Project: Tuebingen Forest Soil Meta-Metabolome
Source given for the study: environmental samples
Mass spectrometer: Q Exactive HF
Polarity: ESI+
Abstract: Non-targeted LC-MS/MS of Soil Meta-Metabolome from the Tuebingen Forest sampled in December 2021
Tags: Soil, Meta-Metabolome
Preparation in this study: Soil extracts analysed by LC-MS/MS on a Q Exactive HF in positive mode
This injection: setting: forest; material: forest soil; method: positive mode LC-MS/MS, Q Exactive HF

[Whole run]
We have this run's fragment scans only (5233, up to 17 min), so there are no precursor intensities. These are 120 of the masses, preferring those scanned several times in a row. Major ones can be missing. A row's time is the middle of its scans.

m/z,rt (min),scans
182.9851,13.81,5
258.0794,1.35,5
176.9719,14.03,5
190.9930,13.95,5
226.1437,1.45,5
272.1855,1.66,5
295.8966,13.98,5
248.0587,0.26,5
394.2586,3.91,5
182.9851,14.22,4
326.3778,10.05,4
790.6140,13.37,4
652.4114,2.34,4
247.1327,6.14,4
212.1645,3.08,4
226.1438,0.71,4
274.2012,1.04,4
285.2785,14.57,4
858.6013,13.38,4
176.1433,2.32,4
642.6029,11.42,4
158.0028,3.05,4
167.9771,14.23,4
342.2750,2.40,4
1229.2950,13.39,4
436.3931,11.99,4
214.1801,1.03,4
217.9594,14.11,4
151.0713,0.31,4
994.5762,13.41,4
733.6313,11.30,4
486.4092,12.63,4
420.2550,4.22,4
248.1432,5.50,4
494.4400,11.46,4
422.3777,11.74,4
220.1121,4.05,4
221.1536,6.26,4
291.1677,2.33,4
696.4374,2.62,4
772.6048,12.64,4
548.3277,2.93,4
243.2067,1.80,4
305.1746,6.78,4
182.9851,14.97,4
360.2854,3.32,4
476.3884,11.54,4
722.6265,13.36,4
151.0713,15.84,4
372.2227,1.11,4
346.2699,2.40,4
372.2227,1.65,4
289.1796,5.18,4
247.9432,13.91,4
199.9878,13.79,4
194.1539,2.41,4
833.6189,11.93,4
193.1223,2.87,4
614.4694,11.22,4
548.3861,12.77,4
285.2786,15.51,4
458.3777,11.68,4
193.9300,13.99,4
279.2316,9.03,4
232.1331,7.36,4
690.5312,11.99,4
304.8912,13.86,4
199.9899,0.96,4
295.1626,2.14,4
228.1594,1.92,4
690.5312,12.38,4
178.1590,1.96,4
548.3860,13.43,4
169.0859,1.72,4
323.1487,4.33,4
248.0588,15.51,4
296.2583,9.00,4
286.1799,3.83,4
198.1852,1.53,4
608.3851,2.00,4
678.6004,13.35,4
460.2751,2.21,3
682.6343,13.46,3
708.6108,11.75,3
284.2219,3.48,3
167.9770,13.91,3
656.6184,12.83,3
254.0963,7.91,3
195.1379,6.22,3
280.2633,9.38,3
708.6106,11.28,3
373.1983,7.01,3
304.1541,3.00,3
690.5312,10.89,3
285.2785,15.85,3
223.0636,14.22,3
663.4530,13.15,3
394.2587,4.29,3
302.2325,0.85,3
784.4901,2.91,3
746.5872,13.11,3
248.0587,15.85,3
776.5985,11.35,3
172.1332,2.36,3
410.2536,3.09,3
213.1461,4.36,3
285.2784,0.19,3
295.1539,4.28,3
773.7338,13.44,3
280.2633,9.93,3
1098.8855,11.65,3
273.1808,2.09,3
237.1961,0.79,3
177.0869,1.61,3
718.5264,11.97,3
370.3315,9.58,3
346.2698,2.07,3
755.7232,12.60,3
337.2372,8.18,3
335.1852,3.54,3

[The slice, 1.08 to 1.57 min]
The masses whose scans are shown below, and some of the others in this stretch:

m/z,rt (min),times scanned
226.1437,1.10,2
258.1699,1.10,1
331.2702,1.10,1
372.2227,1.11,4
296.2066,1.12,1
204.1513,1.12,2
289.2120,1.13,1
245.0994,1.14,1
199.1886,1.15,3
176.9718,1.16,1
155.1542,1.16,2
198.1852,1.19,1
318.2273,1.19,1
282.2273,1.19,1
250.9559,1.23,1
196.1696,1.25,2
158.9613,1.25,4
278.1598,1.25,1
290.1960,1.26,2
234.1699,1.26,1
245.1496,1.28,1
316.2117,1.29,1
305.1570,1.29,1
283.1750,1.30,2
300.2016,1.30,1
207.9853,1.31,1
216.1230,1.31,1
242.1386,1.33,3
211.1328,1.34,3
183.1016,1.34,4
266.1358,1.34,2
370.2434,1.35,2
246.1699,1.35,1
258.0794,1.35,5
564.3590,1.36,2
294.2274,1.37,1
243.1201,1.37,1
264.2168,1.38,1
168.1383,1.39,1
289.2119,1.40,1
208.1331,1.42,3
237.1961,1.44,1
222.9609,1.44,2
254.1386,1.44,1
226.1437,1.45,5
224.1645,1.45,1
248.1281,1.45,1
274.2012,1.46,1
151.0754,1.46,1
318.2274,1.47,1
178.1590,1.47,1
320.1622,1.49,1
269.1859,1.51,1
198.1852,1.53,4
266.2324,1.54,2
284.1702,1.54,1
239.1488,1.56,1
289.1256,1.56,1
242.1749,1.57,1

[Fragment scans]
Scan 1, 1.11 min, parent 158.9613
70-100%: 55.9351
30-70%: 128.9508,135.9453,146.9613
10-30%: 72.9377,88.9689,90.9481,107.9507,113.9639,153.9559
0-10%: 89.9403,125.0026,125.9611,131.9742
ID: Likely salt cluster ion.

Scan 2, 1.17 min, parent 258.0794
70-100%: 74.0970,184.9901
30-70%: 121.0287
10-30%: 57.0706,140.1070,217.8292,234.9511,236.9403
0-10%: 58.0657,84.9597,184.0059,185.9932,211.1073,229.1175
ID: Likely formula C11H15NO4S ([M+H]+, ion C11H16NO4S+). Class: Benzene and substituted derivatives.
Peak assignments:
184.9901 C7H5O4S+ (C4H11N lost)
184.0059 C7H6NO3S+ (C4H10O lost)
140.1070 C8H14NO+
121.0287 C7H5O2+
74.0970 C4H12N+
58.0657 C3H8N+
57.0706 C4H9+

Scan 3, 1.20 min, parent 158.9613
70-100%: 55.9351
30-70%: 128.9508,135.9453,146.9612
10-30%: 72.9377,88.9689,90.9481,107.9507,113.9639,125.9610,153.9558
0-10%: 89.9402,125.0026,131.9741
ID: Likely salt cluster ion.

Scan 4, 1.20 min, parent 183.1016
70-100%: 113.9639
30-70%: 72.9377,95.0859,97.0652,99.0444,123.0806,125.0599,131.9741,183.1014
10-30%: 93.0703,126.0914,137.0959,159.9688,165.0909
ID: Likely formula C10H14O3 ([M+H]+, ion C10H15O3+).
Peak assignments:
183.1014 C10H15O3+ (precursor)
165.0909 C10H13O2+ (H2O lost)
137.0959 C9H13O+ (CH2O2 lost)
125.0599 C7H9O2+ (C3H6O lost)
123.0806 C8H11O+ (C2H4O2 lost)
99.0444 C5H7O2+ (C5H8O lost)
97.0652 C6H9O+ (C4H6O2 lost)
95.0859 C7H11+ (C3H4O3 lost)
93.0703 C7H9+ (C3H6O3 lost)

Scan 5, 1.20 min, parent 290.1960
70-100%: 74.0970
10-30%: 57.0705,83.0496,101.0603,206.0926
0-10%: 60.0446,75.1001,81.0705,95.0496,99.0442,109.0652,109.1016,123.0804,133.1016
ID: Composition C14H28NO5+; not identified further.
Peak assignments:
123.0804 C8H11O+
109.1016 C8H13+
109.0652 C7H9O+
101.0603 C5H9O2+
99.0442 C5H7O2+
95.0496 C6H7O+
83.0496 C5H7O+
81.0705 C6H9+
57.0705 C4H9+

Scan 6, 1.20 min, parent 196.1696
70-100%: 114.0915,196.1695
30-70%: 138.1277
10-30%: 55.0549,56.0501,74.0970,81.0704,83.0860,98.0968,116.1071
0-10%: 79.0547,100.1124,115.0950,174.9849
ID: Likely formula C12H21NO ([M+H]+, ion C12H22NO+).
Peak assignments:
196.1695 C12H22NO+ (precursor)
138.1277 C9H16N+ (C3H6O lost)
116.1071 C6H14NO+ (C6H8 lost)
114.0915 C6H12NO+ (C6H10 lost)
100.1124 C6H14N+ (C6H8O lost)
98.0968 C6H12N+ (C6H10O lost)
83.0860 C6H11+
81.0704 C6H9+
79.0547 C6H7+
74.0970 C4H12N+
56.0501 C3H6N+
55.0549 C4H7+

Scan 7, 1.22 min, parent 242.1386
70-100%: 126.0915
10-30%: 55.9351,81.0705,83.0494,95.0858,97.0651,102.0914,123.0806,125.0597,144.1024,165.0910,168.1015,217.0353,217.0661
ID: Best ion formula, uncertain: C12H20NO4+.
Peak assignments:
168.1015 C9H14NO2+ (C3H6O2 lost)
165.0910 C10H13O2+ (C2H7NO2 lost)
125.0597 C7H9O2+
123.0806 C8H11O+
97.0651 C6H9O+
95.0858 C7H11+
83.0494 C5H7O+
81.0705 C6H9+

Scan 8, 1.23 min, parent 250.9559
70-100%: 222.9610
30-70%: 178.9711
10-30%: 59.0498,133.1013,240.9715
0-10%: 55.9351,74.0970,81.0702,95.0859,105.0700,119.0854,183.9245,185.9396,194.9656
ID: Likely inorganic or metal-containing ion. A better scan would help confirm this.

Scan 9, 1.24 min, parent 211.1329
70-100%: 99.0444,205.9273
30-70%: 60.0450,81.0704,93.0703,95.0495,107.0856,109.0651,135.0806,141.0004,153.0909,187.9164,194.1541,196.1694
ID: Small ions: 135.0806 C9H11O+, 109.0651 C7H9O+, 107.0856 C8H11+, 99.0444 C5H7O2+, 95.0495 C6H7O+, 93.0703 C7H9+, 81.0704 C6H9+.

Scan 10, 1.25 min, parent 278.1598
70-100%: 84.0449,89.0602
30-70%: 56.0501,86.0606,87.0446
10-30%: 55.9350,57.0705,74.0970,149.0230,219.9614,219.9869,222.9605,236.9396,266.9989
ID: Likely formula C12H23NO6 ([M+H]+, ion C12H24NO6+).
Peak assignments:
149.0230 C8H5O3+
89.0602 C4H9O2+
87.0446 C4H7O2+
86.0606 C4H8NO+
84.0449 C4H6NO+
74.0970 C4H12N+
57.0705 C4H9+
56.0501 C3H6N+

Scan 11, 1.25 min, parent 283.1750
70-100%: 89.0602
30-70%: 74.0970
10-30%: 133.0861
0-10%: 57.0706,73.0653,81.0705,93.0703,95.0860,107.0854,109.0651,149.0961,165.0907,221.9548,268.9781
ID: [M+H]+ of C12H26O7, probably Hexaethylene glycol, OCCOCCOCCOCCOCCOCCO.
Structure candidates for C12H26O7 [M+H]+, most likely first:
Hexaethylene glycol, OCCOCCOCCOCCOCCOCCO 79%
other 21%
Peak assignments:
165.0907 C10H13O2+
149.0961 C10H13O+
109.0651 C7H9O+
107.0854 C8H11+
95.0860 C7H11+
93.0703 C7H9+
89.0602 C4H9O2+ (*CCOCCO)
81.0705 C6H9+
73.0653 C4H9O+
57.0706 C4H9+

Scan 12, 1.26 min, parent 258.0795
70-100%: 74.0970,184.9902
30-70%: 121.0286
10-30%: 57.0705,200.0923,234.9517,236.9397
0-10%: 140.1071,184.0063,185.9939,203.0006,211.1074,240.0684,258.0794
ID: Likely formula C11H15NO4S ([M+H]+, ion C11H16NO4S+). Class: Benzene and substituted derivatives.
Peak assignments:
258.0794 C11H16NO4S+ (precursor)
240.0684 C11H14NO3S+ (H2O lost)
200.0923 C9H14NO4+ (C2H2S lost)
184.9902 C7H5O4S+ (C4H11N lost)
184.0063 C7H6NO3S+ (C4H10O lost)
140.1071 C8H14NO+
121.0286 C7H5O2+
74.0970 C4H12N+
57.0705 C4H9+

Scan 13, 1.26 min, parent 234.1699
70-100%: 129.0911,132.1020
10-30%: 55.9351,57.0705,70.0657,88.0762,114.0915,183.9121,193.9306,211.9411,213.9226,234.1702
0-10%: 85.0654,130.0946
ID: Likely formula C11H23NO4 ([M+H]+, ion C11H24NO4+).
Peak assignments:
234.1702 C11H24NO4+ (precursor)
132.1020 C6H14NO2+
129.0911 C7H13O2+
114.0915 C6H12NO+
88.0762 C4H10NO+
85.0654 C5H9O+
70.0657 C4H8N+
57.0705 C4H9+

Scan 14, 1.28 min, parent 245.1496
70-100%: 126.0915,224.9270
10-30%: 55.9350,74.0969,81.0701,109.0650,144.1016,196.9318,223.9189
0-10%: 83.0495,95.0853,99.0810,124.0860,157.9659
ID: Best ion formula, uncertain: C11H21N2O4+. Much of the strong signal is not assigned to this ion.

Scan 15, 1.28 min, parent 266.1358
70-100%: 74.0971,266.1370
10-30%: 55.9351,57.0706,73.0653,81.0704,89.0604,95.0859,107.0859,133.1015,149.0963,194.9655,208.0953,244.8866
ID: Best ion formula, uncertain: C12H21NNaO4+. This ion alone may not settle the call.
Peak assignments:
266.1370 C12H21NNaO4+ (precursor)
208.0953 C9H15NNaO3+ (C3H6O lost)
149.0963 C10H13O+
107.0859 C8H11+
95.0859 C7H11+
89.0604 C4H9O2+
81.0704 C6H9+
74.0971 C4H12N+
73.0653 C4H9O+
57.0706 C4H9+

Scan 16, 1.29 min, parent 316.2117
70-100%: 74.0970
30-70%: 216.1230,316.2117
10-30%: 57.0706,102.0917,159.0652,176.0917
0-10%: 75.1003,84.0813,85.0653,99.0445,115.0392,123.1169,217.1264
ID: Likely formula C16H29NO5 ([M+H]+, ion C16H30NO5+).
Structure candidates for C16H29NO5 [M+H]+, most likely first:
COC(=O)CCC(=O)OCCN1C(C)(C)CC(O)CC1(C)C 45%
C=C(CC(=O)OC)OOCCN1C(C)(C)CC(O)CC1(C)C 14%
CC1(C)CC(O)CC(C)(C)N1CCOC(=O)CCCC(=O)O (in silico) 3%
other 38%
Peak assignments:
316.2117 C16H30NO5+ (precursor)
216.1230 C10H18NO4+
176.0917 C7H14NO4+
159.0652 C7H11O4+
123.1169 C9H15+
115.0392 C5H7O3+
102.0917 C5H12NO+
99.0445 C5H7O2+
85.0653 C5H9O+
84.0813 C5H10N+
74.0970 C4H12N+
57.0706 C4H9+

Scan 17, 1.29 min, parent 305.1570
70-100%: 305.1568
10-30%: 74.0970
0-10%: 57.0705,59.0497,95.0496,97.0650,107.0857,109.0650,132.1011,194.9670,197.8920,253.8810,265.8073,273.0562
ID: Appears at about the same time as scan 11, and together they fit one molecule, C12H26O7, as [M+H]+ there and [M+Na]+ here. The ion is then C12H26NaO7+.

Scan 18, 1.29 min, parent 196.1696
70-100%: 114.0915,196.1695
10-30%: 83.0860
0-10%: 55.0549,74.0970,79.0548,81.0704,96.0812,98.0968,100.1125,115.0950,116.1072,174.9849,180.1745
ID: Composition C12H22NO+; not identified further.
Peak assignments:
196.1695 C12H22NO+ (precursor)
116.1072 C6H14NO+ (C6H8 lost)
114.0915 C6H12NO+ (C6H10 lost)
98.0968 C6H12N+ (C6H10O lost)
96.0812 C6H10N+
83.0860 C6H11+
81.0704 C6H9+
79.0548 C6H7+
74.0970 C4H12N+
55.0549 C4H7+

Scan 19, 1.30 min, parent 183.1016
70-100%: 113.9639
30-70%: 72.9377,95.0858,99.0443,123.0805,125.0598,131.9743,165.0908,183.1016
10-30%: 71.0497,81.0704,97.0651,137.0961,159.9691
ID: Likely formula C10H14O3 ([M+H]+, ion C10H15O3+).
Peak assignments:
183.1016 C10H15O3+ (precursor)
165.0908 C10H13O2+ (H2O lost)
137.0961 C9H13O+ (CH2O2 lost)
125.0598 C7H9O2+ (C3H6O lost)
123.0805 C8H11O+ (C2H4O2 lost)
99.0443 C5H7O2+ (C5H8O lost)
97.0651 C6H9O+ (C4H6O2 lost)
95.0858 C7H11+ (C3H4O3 lost)
81.0704 C6H9+
71.0497 C4H7O+

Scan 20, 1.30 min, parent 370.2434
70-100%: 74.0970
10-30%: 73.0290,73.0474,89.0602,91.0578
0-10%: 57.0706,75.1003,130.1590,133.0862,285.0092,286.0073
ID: Best ion formula, uncertain: C16H36NO8+. This spectrum alone may not be enough to confirm it.
Peak assignments:
89.0602 C4H9O2+
73.0290 C3H5O2+
57.0706 C4H9+

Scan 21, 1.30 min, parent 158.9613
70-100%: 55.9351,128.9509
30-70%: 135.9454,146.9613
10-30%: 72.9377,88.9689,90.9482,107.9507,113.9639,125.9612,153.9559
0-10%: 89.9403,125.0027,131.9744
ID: Likely salt cluster ion.

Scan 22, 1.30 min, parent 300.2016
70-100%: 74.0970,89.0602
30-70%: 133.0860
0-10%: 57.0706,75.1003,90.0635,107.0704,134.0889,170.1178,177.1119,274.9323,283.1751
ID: Comes out with scan 11, and together they fit one molecule, C12H26O7, as [M+H]+ there and [M+NH4]+ here. The ion is then C12H30NO7+.
Peak assignments:
283.1751 C12H27O7+ (NH3 lost)
89.0602 C4H9O2+
57.0706 C4H9+

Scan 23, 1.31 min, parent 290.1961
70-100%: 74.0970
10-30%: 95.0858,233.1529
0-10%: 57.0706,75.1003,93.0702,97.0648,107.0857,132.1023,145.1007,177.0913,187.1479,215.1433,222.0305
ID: Best ion formula, uncertain: C14H28NO5+.
Peak assignments:
177.0913 C11H13O2+
132.1023 C6H14NO2+
107.0857 C8H11+
97.0648 C6H9O+
95.0858 C7H11+
93.0702 C7H9+
74.0970 C4H12N+
57.0706 C4H9+

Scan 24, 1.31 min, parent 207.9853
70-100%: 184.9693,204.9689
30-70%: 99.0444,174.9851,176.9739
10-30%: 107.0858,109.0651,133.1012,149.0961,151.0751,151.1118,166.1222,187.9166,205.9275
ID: Unknown.

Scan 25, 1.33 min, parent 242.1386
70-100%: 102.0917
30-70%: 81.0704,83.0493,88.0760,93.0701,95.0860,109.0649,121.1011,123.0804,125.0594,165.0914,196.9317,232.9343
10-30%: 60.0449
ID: Composition C12H20NO4+; not identified further.
Peak assignments:
165.0914 C10H13O2+ (C2H7NO2 lost)
125.0594 C7H9O2+
123.0804 C8H11O+
109.0649 C7H9O+
95.0860 C7H11+
93.0701 C7H9+
83.0493 C5H7O+
81.0704 C6H9+

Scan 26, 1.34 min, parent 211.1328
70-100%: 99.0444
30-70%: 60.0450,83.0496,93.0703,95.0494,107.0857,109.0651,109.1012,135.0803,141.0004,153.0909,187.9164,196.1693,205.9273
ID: Small ions: 135.0803 C9H11O+, 109.1012 C8H13+, 109.0651 C7H9O+, 107.0857 C8H11+, 99.0444 C5H7O2+, 95.0494 C6H7O+, 93.0703 C7H9+, 83.0496 C5H7O+.

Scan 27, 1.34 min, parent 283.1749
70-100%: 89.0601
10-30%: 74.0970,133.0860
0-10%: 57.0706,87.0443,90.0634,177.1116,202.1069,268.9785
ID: [M+H]+ of C12H26O7, probably Hexaethylene glycol, OCCOCCOCCOCCOCCOCCO.
Structure candidates for C12H26O7 [M+H]+, most likely first:
Hexaethylene glycol, OCCOCCOCCOCCOCCOCCO 84%
other 16%
Peak assignments:
89.0601 C4H9O2+ (*CCOCCO)

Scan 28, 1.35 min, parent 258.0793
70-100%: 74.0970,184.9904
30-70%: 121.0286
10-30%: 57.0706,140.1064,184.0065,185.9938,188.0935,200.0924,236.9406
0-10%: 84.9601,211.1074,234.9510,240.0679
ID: Likely formula C11H15NO4S ([M+H]+, ion C11H16NO4S+). Class: Benzene and substituted derivatives.
Peak assignments:
200.0924 C9H14NO4+ (C2H2S lost)
184.9904 C7H5O4S+ (C4H11N lost)
184.0065 C7H6NO3S+ (C4H10O lost)
140.1064 C8H14NO+
121.0286 C7H5O2+
74.0970 C4H12N+
57.0706 C4H9+

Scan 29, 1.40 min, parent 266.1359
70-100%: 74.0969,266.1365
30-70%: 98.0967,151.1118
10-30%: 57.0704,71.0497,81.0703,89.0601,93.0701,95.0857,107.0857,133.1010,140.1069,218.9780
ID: Best ion formula, uncertain: C12H21NNaO4+. This ion alone may not settle the call.
Peak assignments:
266.1365 C12H21NNaO4+ (precursor)
151.1118 C10H15O+
140.1069 C8H14NO+
107.0857 C8H11+
98.0967 C6H12N+
95.0857 C7H11+
93.0701 C7H9+
89.0601 C4H9O2+
81.0703 C6H9+
74.0969 C4H12N+
71.0497 C4H7O+
57.0704 C4H9+

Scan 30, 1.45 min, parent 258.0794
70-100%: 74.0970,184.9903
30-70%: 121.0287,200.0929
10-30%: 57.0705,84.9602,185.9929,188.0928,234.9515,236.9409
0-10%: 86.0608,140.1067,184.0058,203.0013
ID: Likely formula C11H15NO4S ([M+H]+, ion C11H16NO4S+).
Peak assignments:
200.0929 C9H14NO4+ (C2H2S lost)
188.0928 C8H14NO4+ (C3H2S lost)
184.9903 C7H5O4S+ (C4H11N lost)
184.0058 C7H6NO3S+ (C4H10O lost)
140.1067 C8H14NO+
121.0287 C7H5O2+
86.0608 C4H8NO+
74.0970 C4H12N+
57.0705 C4H9+

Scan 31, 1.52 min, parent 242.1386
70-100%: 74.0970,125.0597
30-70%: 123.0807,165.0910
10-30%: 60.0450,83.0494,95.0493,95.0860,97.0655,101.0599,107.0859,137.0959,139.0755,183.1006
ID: Composition C12H20NO4+; not identified further.
Peak assignments:
165.0910 C10H13O2+ (C2H7NO2 lost)
139.0755 C8H11O2+
137.0959 C9H13O+
125.0597 C7H9O2+
123.0807 C8H11O+
107.0859 C8H11+
101.0599 C5H9O2+
97.0655 C6H9O+
95.0860 C7H11+
95.0493 C6H7O+
83.0494 C5H7O+

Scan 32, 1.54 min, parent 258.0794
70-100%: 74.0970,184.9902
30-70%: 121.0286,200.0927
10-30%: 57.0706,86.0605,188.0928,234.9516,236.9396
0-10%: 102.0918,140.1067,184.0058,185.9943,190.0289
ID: Likely formula C11H15NO4S ([M+H]+, ion C11H16NO4S+). Class: Benzene and substituted derivatives.
Peak assignments:
200.0927 C9H14NO4+ (C2H2S lost)
188.0928 C8H14NO4+ (C3H2S lost)
184.9902 C7H5O4S+ (C4H11N lost)
184.0058 C7H6NO3S+ (C4H10O lost)
140.1067 C8H14NO+
121.0286 C7H5O2+
102.0918 C5H12NO+
86.0605 C4H8NO+
74.0970 C4H12N+
57.0706 C4H9+

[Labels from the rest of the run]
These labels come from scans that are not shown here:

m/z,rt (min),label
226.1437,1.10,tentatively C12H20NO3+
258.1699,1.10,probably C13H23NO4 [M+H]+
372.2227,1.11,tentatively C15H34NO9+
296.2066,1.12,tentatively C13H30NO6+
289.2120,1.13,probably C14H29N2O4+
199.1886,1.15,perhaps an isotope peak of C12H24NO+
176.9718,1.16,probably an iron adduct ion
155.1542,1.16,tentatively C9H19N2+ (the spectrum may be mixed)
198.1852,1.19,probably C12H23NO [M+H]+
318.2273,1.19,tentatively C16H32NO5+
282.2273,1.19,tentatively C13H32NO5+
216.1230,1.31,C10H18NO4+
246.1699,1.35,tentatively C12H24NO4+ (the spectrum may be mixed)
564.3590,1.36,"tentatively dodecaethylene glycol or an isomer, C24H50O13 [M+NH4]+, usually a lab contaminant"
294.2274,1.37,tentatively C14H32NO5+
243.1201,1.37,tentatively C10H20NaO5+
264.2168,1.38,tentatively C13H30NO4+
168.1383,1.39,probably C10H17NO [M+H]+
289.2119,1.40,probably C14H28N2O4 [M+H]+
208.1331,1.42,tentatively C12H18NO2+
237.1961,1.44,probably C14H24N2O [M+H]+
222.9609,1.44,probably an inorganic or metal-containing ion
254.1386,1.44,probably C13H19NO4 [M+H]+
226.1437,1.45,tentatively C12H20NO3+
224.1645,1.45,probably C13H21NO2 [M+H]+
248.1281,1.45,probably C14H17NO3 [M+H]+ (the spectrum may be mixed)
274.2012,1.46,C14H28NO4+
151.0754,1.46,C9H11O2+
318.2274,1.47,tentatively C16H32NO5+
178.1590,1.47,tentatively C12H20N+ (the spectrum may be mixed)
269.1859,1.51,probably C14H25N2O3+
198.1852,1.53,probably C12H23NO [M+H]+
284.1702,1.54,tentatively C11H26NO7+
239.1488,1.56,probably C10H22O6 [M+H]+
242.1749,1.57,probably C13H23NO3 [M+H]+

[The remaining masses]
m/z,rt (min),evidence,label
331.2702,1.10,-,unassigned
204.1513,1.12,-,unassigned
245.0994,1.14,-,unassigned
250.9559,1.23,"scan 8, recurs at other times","probably an inorganic or metal-containing ion (perhaps background, or a peak's tail)"
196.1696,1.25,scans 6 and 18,probably C12H21NO [M+H]+
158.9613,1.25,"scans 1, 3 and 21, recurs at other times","probably a salt cluster ion (perhaps background, or a peak's tail)"
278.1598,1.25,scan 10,probably C12H23NO6 [M+H]+
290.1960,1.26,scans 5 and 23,C14H28NO5+
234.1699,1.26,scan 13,probably C11H23NO4 [M+H]+
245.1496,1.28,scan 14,tentatively C11H21N2O4+ (the spectrum may be mixed)
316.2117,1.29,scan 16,probably C16H29NO5 [M+H]+
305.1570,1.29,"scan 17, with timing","probably [M+Na]+ of the molecule that gives 283.1750 (likely Hexaethylene glycol), usually a lab contaminant"
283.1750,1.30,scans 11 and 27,"likely Hexaethylene glycol, C12H26O7 [M+H]+, usually a lab contaminant"
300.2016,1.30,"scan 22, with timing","probably [M+NH4]+ of the molecule that gives 283.1750 (likely Hexaethylene glycol), usually a lab contaminant"
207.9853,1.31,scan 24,unassigned
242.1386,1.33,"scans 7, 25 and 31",tentatively C12H20NO4+
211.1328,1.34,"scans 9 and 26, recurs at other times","unassigned (perhaps background, or a peak's tail)"
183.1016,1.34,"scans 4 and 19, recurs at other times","probably C10H14O3 [M+H]+ (perhaps background, or a peak's tail)"
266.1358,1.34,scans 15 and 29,tentatively C12H21NNaO4+
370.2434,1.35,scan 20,"tentatively C16H36NO8+, in a PEG-type series, so probably a contaminant"
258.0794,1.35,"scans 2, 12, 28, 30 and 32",probably C11H15NO4S [M+H]+
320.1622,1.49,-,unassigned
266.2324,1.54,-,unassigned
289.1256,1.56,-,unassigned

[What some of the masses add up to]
- At 1.30 min, 3 masses probably come from one molecule, likely Hexaethylene glycol (C12H26O7), usually a lab contaminant: 283.1750 [M+H]+, 305.1570 [M+Na]+ and 300.2016 [M+NH4]+.